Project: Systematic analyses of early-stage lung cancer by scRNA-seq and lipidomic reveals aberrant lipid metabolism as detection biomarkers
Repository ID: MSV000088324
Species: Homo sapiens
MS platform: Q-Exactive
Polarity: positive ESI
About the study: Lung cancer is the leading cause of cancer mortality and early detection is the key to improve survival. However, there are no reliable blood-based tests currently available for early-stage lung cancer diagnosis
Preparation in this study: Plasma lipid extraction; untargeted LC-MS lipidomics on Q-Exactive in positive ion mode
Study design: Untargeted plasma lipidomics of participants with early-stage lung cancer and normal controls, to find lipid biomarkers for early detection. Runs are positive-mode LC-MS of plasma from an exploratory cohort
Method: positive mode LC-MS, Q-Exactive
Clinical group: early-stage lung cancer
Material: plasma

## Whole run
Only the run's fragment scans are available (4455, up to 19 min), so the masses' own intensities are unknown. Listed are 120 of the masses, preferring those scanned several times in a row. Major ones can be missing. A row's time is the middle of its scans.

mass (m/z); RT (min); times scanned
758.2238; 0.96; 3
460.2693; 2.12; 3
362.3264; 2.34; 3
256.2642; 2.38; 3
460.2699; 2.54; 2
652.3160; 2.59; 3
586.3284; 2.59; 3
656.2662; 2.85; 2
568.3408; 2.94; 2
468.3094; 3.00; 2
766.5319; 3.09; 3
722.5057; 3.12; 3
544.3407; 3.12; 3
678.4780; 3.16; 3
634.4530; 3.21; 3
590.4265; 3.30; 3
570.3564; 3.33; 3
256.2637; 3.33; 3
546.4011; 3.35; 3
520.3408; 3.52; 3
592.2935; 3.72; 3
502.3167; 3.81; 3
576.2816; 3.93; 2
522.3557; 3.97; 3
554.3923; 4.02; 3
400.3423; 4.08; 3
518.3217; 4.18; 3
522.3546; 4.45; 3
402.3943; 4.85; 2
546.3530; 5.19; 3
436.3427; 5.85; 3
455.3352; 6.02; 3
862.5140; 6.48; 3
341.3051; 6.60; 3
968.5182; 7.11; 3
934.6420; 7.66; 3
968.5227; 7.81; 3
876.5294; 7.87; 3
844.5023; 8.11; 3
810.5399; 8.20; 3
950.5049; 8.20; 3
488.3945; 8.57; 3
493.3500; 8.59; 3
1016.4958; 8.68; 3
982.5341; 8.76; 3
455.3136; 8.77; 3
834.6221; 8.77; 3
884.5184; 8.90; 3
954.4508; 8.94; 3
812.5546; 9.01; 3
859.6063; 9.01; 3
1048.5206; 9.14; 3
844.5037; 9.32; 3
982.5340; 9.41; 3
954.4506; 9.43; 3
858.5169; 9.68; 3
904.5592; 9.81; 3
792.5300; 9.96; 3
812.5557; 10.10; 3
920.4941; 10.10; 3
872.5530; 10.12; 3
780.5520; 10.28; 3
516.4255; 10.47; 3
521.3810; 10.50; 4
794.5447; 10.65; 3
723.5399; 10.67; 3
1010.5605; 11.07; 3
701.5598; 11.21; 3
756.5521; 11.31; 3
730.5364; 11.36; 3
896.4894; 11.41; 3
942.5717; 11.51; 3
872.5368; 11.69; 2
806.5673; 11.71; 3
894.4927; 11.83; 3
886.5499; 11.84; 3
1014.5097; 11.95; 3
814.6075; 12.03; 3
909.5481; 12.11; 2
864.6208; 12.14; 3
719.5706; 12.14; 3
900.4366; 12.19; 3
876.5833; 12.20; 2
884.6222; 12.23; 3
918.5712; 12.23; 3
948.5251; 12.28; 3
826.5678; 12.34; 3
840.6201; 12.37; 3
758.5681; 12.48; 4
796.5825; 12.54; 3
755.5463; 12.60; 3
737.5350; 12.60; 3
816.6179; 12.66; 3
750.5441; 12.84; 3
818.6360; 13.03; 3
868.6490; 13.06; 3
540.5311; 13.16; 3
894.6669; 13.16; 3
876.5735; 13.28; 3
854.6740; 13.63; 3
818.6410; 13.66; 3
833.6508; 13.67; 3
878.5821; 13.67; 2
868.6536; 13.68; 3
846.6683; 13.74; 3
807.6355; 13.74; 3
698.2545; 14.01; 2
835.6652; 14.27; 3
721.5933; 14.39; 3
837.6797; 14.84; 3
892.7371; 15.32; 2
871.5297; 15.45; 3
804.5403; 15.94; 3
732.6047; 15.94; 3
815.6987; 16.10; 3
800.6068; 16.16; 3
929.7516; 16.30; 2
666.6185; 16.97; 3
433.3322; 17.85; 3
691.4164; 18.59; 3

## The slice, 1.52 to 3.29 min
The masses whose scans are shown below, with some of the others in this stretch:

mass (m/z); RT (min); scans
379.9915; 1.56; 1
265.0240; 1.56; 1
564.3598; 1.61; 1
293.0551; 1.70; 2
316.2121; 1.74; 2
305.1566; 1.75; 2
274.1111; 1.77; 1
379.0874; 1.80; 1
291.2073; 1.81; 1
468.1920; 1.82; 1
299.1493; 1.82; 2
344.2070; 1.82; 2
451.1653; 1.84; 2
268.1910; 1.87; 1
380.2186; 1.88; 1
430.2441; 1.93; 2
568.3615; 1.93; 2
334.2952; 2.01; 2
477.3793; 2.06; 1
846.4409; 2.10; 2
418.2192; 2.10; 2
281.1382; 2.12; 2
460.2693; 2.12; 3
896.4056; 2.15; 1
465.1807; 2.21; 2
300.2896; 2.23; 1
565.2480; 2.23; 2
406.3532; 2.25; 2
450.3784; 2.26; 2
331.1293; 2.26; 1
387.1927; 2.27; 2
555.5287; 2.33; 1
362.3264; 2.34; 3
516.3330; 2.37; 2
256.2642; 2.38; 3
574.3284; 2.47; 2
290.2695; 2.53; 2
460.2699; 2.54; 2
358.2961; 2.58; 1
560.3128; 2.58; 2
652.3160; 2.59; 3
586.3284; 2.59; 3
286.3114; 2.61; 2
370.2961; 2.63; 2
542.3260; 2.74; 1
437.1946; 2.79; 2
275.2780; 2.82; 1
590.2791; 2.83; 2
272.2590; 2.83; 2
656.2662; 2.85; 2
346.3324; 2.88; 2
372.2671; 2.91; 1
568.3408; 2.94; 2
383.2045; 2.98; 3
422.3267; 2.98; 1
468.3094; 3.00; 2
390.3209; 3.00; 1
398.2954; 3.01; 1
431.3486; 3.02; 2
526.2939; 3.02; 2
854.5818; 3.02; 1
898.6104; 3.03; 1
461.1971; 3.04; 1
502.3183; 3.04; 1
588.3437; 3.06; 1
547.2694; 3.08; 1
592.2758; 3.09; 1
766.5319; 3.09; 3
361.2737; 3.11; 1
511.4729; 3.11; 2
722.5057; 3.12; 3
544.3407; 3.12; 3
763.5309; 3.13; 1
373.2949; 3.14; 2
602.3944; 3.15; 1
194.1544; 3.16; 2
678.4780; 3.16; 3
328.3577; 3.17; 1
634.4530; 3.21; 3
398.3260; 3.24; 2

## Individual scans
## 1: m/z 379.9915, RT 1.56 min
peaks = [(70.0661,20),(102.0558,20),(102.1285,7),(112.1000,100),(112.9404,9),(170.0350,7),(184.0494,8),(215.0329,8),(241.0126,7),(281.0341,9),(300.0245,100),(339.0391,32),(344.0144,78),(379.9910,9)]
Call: Precursor loses HCl to 344.0144, HPO3 to 300.0245. By mass alone: 102.1285 C6H16N+, 102.0558 C4H8NO2+, 70.0661 C4H8N+. Possible markers: 70.0661 (proline immonium).

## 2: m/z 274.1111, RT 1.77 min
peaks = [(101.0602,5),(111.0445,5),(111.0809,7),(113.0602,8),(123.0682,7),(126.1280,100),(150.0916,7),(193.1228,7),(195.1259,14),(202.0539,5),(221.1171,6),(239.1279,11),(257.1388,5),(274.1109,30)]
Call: By mass alone: 126.1280 C8H16N+. Candidate ion formulas, none certain: C12H20NO4S+ 0.33.

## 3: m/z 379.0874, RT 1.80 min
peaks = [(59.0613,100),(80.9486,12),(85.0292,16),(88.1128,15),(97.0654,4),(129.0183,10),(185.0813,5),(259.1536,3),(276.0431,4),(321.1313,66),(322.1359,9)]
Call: By mass alone: 88.1128 C5H14N+, 85.0292 C4H5O2+, 59.0613 C2H7N2+.

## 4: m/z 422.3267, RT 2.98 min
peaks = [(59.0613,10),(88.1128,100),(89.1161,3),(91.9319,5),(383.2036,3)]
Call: Ion formula C25H44NO4+; adduct and structure open. Class: Fatty Acyls. This scan alone may not settle the call.

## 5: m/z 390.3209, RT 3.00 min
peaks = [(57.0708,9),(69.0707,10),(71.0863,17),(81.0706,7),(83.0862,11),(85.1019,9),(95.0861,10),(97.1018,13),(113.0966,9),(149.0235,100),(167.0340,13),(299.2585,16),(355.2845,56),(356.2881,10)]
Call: Precursor loses H2O + NH3 to 355.2845, C3H9NO2 to 299.2585. Likely formula C21H40O5 ([M+NH4]+, ion C21H44NO5+).

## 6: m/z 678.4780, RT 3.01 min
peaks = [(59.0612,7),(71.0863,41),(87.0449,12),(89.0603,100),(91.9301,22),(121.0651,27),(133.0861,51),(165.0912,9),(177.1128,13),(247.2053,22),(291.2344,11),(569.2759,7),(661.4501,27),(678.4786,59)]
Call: Precursor loses NH3 to 661.4501. Likely formula C35H64O11 ([M+NH4]+, ion C35H68NO11+). Class: Phenol ethers.
Structure candidates for C35H64O11 [M+NH4]+, most likely first: CCCCCCCCCc1ccc(OCCOCCOCCOCCOCCOCCOCCOCCOCCOCCO)cc1: 29%; CCCCCCC(C)(C)c1ccc(OCCOCCOCCOCCOCCOCCOCCOCCOCCOCCO)cc1: 14%; CC(C)C(C)CC(C)(C)c1ccc(OCCOCCOCCOCCOCCOCCOCCOCCOCCOCCO)cc1: 6%; CC(C)CCCCCCc1ccc(OCCOCCOCCOCCOCCOCCOCCOCCOCCOCCO)cc1: 3%; something else: 48%

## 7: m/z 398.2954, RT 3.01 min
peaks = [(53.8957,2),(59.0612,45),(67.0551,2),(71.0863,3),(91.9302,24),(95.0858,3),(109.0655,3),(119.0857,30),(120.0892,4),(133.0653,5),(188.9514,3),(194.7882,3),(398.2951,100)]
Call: By mass alone: 71.0863 C5H11+, 67.0551 C5H7+, 59.0612 C2H7N2+.

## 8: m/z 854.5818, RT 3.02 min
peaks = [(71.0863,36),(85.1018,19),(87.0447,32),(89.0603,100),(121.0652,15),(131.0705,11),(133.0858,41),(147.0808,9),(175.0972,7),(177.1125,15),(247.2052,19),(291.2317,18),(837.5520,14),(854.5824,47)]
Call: Tentatively CCCCCCCCCc1ccc(OCCOCCOCCOCCOCCOCCOCCOCCOCCOCCOCCOCCOCCOCCO)cc1 or a related isomer (C43H80O15, [M+NH4]+).
Structure candidates for C43H80O15 [M+NH4]+, most likely first: CCCCCCCCCc1ccc(OCCOCCOCCOCCOCCOCCOCCOCCOCCOCCOCCOCCOCCOCCO)cc1: 33%; CCC(C)CCC(CC)c1ccc(OCCOCCOCCOCCOCCOCCOCCOCCOCCOCCOCCOCCOCCOCCO)cc1: 6%; CCCCCCC(C)(C)c1ccc(OCCOCCOCCOCCOCCOCCOCCOCCOCCOCCOCCOCCOCCOCCO)cc1: 4%; something else: 57%

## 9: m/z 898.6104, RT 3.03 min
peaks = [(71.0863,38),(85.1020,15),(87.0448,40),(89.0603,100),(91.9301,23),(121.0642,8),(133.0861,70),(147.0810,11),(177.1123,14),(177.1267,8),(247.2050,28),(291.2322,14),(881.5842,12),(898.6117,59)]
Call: Precursor loses NH3 to 881.5842. Tentatively CCCCCCCCCc1ccc(OCCOCCOCCOCCOCCOCCOCCOCCOCCOCCOCCOCCOCCOCCOCCO)cc1 or a related isomer (C45H84O16, [M+NH4]+). Class: Phenol ethers.
Structure candidates for C45H84O16 [M+NH4]+, most likely first: CCCCCCCCCc1ccc(OCCOCCOCCOCCOCCOCCOCCOCCOCCOCCOCCOCCOCCOCCOCCO)cc1: 38%; CCCCCCCCCc1ccccc1OCCOCCOCCOCCOCCOCCOCCOCCOCCOCCOCCOCCOCCOCCOCCO: 6%; CCC(C)CCC(CC)c1ccc(OCCOCCOCCOCCOCCOCCOCCOCCOCCOCCOCCOCCOCCOCCOCCO)cc1: 4%; CCCCCCC(C)(C)c1ccc(OCCOCCOCCOCCOCCOCCOCCOCCOCCOCCOCCOCCOCCOCCOCCO)cc1: 4%; CCCCCC(C)(CC)c1ccc(OCCOCCOCCOCCOCCOCCOCCOCCOCCOCCOCCOCCOCCOCCOCCO)cc1: 3%; something else: 45%

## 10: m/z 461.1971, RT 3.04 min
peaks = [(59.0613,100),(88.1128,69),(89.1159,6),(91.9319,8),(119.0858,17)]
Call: By mass alone: 88.1128 C5H14N+, 59.0613 C2H7N2+. Candidate ion formulas, none certain: C16H33N2O13+ 0.16.

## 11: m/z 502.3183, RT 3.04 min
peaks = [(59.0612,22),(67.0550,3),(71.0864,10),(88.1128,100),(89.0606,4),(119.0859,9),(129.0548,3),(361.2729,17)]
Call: By mass alone: 88.1128 C5H14N+, 71.0864 C5H11+, 59.0612 C2H7N2+.

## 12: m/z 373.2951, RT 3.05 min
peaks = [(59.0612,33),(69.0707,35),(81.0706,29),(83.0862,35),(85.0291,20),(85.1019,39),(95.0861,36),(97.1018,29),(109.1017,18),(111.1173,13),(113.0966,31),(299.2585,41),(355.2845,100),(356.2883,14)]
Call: Precursor loses H2O to 355.2845. Probably MG 18:1;O, C21H40O5, as [M+H]+.

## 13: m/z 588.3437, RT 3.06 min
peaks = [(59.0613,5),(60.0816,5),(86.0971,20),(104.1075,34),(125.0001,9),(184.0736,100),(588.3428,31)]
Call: By mass alone: 104.1075 C5H14NO+, 86.0971 C5H12N+, 60.0816 C3H10N+, 59.0613 C2H7N2+. Possible markers: 104.1075 (choline).

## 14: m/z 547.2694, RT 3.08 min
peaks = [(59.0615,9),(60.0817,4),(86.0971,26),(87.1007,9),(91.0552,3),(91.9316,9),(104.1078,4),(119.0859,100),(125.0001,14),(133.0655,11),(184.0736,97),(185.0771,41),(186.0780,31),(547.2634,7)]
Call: By mass alone: 86.0971 C5H12N+, 59.0615 C2H7N2+.

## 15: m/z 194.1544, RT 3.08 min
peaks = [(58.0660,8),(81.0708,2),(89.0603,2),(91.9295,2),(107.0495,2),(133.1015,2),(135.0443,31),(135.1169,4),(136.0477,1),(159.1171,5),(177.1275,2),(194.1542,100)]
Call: Precursor loses H2O + NH3 to 159.1171. Likely formula C12H19NO ([M+H]+, ion C12H20NO+).

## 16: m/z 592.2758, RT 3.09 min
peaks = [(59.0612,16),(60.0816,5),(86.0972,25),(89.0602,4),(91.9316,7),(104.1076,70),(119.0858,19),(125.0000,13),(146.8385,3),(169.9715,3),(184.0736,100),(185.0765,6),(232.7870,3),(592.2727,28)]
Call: By mass alone: 104.1076 C5H14NO+, 86.0972 C5H12N+, 60.0816 C3H10N+, 59.0612 C2H7N2+. Possible markers: 104.1076 (choline).

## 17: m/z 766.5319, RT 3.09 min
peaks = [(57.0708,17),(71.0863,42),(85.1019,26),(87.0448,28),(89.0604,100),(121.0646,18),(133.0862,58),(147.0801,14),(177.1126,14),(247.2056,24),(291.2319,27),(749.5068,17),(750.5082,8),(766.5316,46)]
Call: Precursor loses NH3 to 749.5068. Tentatively CCCCCCCCCc1ccc(OCCOCCOCCOCCOCCOCCOCCOCCOCCOCCOCCOCCO)cc1 or a related isomer (C39H72O13, [M+NH4]+).
Structure candidates for C39H72O13 [M+NH4]+, most likely first: CCCCCCCCCc1ccc(OCCOCCOCCOCCOCCOCCOCCOCCOCCOCCOCCOCCO)cc1: 34%; CCCCCCC(C)(C)c1ccc(OCCOCCOCCOCCOCCOCCOCCOCCOCCOCCOCCOCCO)cc1: 10%; CCC(C)CCC(CC)c1ccc(OCCOCCOCCOCCOCCOCCOCCOCCOCCOCCOCCOCCO)cc1: 6%; CCCCC(CCCC)c1ccc(OCCOCCOCCOCCOCCOCCOCCOCCOCCOCCOCCOCCO)cc1: 3%; something else: 47%

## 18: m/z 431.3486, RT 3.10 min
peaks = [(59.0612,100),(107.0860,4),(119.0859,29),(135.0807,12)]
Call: By mass alone: 59.0612 C2H7N2+. Candidate ion formulas, none certain: C23H47N2O5+ 0.72. Top candidate: [M+H]+ of C23H46N2O5.

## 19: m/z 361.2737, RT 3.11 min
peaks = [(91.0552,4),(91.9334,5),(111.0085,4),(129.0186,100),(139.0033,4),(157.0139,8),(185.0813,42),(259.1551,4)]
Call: Ion formula probably C23H37O3+. This scan alone may not settle the call. Some main peaks are unassigned, so the spectrum may be mixed.

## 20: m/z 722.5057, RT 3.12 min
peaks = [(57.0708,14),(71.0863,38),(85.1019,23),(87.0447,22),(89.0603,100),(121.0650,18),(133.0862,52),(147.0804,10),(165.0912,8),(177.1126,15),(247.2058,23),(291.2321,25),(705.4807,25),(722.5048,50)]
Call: Precursor loses NH3 to 705.4807. Tentatively CCCCCCCCCc1ccc(OCCOCCOCCOCCOCCOCCOCCOCCOCCOCCOCCO)cc1 or a related isomer (C37H68O12, [M+NH4]+). Class: Phenol ethers.
Structure candidates for C37H68O12 [M+NH4]+, most likely first: CCCCCCCCCc1ccc(OCCOCCOCCOCCOCCOCCOCCOCCOCCOCCOCCO)cc1: 37%; CCCCCCC(C)(C)c1ccc(OCCOCCOCCOCCOCCOCCOCCOCCOCCOCCOCCO)cc1: 11%; CCC(C)CCC(CC)c1ccc(OCCOCCOCCOCCOCCOCCOCCOCCOCCOCCOCCO)cc1: 6%; something else: 46%

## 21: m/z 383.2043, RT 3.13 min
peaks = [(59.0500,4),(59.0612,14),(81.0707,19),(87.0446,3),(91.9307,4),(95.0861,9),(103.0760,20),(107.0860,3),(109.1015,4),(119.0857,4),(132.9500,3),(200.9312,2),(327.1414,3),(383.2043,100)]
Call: Precursor loses C4H8 to 327.1414. Likely Tributyl citrate, CCCCOC(=O)CC(O)(CC(=O)OCCCC)C(=O)OCCCC (C18H32O7, [M+Na]+). Class: Carboxylic acids and derivatives. Another ion of the same compound would help confirm this.

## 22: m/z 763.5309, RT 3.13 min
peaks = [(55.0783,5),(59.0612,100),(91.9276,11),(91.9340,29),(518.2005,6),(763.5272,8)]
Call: Ion formula probably C39H75N2O12+. Another ion of the same compound would help confirm this.

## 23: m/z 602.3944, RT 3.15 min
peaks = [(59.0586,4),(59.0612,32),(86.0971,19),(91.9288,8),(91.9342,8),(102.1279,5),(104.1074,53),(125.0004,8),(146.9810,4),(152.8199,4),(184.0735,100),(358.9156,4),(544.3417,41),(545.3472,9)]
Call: By mass alone: 104.1074 C5H14NO+, 86.0971 C5H12N+, 59.0612 C2H7N2+. Possible markers: 104.1074 (choline).

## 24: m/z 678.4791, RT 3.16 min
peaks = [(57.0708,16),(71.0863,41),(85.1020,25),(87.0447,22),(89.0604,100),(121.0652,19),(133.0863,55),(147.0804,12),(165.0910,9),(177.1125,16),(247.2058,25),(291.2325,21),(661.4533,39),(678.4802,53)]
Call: Precursor loses NH3 to 661.4533. Likely formula C35H64O11 ([M+NH4]+, ion C35H68NO11+). Class: Phenol ethers.
Structure candidates for C35H64O11 [M+NH4]+, most likely first: CCCCCCCCCc1ccc(OCCOCCOCCOCCOCCOCCOCCOCCOCCOCCO)cc1: 29%; CCCCCCC(C)(C)c1ccc(OCCOCCOCCOCCOCCOCCOCCOCCOCCOCCO)cc1: 14%; CC(C)C(C)CC(C)(C)c1ccc(OCCOCCOCCOCCOCCOCCOCCOCCOCCOCCO)cc1: 6%; CC(C)CCCCCCc1ccc(OCCOCCOCCOCCOCCOCCOCCOCCOCCOCCO)cc1: 3%; something else: 48%

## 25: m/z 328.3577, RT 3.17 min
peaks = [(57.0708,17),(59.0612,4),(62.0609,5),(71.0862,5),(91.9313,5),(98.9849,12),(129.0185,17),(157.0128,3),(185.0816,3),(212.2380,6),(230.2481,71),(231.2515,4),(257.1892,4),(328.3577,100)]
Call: Likely formula C21H45NO ([M+H]+, ion C21H46NO+). Class: Organonitrogen compounds.

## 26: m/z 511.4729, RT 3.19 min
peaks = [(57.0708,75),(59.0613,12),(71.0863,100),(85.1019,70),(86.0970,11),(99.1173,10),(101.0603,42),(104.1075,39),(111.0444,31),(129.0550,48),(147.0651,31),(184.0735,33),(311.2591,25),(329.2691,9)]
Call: By mass alone: 104.1075 C5H14NO+, 85.1019 C6H13+, 71.0863 C5H11+, 59.0613 C2H7N2+, 57.0708 C4H9+. Possible markers: 104.1075 (choline).

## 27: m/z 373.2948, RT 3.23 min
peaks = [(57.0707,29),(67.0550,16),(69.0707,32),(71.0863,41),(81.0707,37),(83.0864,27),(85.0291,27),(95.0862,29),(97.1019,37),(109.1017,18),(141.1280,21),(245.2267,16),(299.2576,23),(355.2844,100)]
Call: Precursor loses H2O to 355.2844. Probably MG 18:1;O, C21H40O5, as [M+H]+.

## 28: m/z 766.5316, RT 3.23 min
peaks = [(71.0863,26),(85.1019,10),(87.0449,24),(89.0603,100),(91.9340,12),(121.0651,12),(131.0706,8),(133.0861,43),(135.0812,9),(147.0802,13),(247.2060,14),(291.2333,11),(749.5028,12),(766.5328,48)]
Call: Tentatively CCCCCCCCCc1ccc(OCCOCCOCCOCCOCCOCCOCCOCCOCCOCCOCCOCCO)cc1 or a related isomer (C39H72O13, [M+NH4]+). Class: Phenol ethers.
Structure candidates for C39H72O13 [M+NH4]+, most likely first: CCCCCCCCCc1ccc(OCCOCCOCCOCCOCCOCCOCCOCCOCCOCCOCCOCCO)cc1: 34%; CCCCCCC(C)(C)c1ccc(OCCOCCOCCOCCOCCOCCOCCOCCOCCOCCOCCOCCO)cc1: 10%; CCC(C)CCC(CC)c1ccc(OCCOCCOCCOCCOCCOCCOCCOCCOCCOCCOCCOCCO)cc1: 6%; CCCCC(CCCC)c1ccc(OCCOCCOCCOCCOCCOCCOCCOCCOCCOCCOCCOCCO)cc1: 3%; something else: 47%

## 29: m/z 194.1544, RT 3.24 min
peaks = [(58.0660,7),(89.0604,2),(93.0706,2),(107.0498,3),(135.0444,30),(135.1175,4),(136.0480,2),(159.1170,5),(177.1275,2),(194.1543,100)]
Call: Precursor loses H2O + NH3 to 159.1170. Likely formula C12H19NO ([M+H]+, ion C12H20NO+).

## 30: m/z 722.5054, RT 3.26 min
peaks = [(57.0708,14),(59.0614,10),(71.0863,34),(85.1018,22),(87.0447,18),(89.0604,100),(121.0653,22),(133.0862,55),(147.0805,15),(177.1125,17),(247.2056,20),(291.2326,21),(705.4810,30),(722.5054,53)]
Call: Precursor loses NH3 to 705.4810. Tentatively CCCCCCCCCc1ccc(OCCOCCOCCOCCOCCOCCOCCOCCOCCOCCOCCO)cc1 or a related isomer (C37H68O12, [M+NH4]+).
Structure candidates for C37H68O12 [M+NH4]+, most likely first: CCCCCCCCCc1ccc(OCCOCCOCCOCCOCCOCCOCCOCCOCCOCCOCCO)cc1: 37%; CCCCCCC(C)(C)c1ccc(OCCOCCOCCOCCOCCOCCOCCOCCOCCOCCOCCO)cc1: 11%; CCC(C)CCC(CC)c1ccc(OCCOCCOCCOCCOCCOCCOCCOCCOCCOCCOCCO)cc1: 6%; something else: 46%

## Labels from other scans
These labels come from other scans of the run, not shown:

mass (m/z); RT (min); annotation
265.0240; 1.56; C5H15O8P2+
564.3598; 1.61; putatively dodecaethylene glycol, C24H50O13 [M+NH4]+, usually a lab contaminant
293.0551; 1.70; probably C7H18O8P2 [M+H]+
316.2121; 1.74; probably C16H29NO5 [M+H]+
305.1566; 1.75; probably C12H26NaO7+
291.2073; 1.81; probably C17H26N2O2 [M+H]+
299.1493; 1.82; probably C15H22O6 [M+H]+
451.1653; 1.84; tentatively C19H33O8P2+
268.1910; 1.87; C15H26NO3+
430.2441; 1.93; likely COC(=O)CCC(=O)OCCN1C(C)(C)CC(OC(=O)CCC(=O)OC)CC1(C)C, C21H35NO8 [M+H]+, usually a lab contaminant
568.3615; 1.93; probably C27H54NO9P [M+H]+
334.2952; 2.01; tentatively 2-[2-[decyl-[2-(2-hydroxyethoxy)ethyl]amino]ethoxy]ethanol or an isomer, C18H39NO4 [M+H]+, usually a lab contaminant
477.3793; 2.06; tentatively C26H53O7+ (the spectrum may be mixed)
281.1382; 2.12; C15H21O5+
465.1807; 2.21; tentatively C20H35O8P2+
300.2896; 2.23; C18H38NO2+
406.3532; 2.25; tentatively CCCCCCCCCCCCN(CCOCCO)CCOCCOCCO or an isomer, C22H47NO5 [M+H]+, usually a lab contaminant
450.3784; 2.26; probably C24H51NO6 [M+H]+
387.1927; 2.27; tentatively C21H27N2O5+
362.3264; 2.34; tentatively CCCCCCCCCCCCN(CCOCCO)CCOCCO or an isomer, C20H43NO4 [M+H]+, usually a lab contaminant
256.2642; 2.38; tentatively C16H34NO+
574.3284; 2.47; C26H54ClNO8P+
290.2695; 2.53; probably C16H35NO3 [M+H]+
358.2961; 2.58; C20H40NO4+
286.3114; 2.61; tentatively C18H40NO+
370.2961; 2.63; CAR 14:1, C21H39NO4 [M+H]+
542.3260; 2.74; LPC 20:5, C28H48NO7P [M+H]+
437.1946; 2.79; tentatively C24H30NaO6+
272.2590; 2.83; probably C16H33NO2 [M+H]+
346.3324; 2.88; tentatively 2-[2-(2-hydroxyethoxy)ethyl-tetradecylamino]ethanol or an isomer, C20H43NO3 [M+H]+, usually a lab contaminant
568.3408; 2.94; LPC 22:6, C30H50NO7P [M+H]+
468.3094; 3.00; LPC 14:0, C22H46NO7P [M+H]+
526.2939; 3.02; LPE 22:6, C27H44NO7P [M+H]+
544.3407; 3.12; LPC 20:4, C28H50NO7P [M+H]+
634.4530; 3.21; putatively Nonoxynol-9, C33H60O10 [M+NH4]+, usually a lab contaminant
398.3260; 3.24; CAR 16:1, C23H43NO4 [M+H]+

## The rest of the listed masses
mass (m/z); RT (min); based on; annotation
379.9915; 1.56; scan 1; unassigned
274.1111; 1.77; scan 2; unassigned
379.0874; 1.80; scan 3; unassigned
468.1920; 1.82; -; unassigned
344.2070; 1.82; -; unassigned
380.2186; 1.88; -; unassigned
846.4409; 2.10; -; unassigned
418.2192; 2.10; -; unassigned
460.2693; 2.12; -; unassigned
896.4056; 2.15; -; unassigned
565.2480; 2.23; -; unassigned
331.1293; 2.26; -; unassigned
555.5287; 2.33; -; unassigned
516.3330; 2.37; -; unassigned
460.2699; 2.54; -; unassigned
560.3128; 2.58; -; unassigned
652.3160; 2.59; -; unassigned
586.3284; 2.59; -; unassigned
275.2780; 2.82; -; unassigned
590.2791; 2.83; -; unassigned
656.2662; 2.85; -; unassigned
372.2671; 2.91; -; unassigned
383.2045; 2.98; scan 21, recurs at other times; likely Tributyl citrate, C18H32O7 [M+Na]+, usually a lab contaminant (perhaps background, or a peak's tail)
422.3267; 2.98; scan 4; probably C25H44NO4+
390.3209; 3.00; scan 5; probably C21H40O5 [M+NH4]+
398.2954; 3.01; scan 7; unassigned
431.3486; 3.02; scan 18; unassigned
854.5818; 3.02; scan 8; tentatively CCCCCCCCCc1ccc(OCCOCCOCCOCCOCCOCCOCCOCCOCCOCCOCCOCCOCCOCCO)cc1 or an isomer, C43H80O15 [M+NH4]+, usually a lab contaminant
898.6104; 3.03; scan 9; tentatively CCCCCCCCCc1ccc(OCCOCCOCCOCCOCCOCCOCCOCCOCCOCCOCCOCCOCCOCCOCCO)cc1 or an isomer, C45H84O16 [M+NH4]+, usually a lab contaminant
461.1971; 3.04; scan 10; unassigned
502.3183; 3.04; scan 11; unassigned
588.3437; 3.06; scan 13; unassigned
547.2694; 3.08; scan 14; unassigned
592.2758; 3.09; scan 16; unassigned
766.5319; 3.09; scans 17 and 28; tentatively CCCCCCCCCc1ccc(OCCOCCOCCOCCOCCOCCOCCOCCOCCOCCOCCOCCO)cc1 or an isomer, C39H72O13 [M+NH4]+, usually a lab contaminant
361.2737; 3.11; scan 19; tentatively C23H37O3+ (the spectrum may be mixed)
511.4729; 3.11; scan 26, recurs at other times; unassigned (perhaps background, or a peak's tail)
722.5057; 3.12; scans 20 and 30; tentatively CCCCCCCCCc1ccc(OCCOCCOCCOCCOCCOCCOCCOCCOCCOCCOCCO)cc1 or an isomer, C37H68O12 [M+NH4]+, usually a lab contaminant
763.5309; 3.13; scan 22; tentatively C39H75N2O12+
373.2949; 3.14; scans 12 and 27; likely MG 18:1;O, C21H40O5 [M+H]+
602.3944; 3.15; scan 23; unassigned
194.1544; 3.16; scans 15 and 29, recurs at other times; probably C12H19NO [M+H]+ (perhaps background, or a peak's tail)
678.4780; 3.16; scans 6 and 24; probably C35H64O11 [M+NH4]+, in a PEG-type series, so probably a contaminant
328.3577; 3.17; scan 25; probably C21H45NO [M+H]+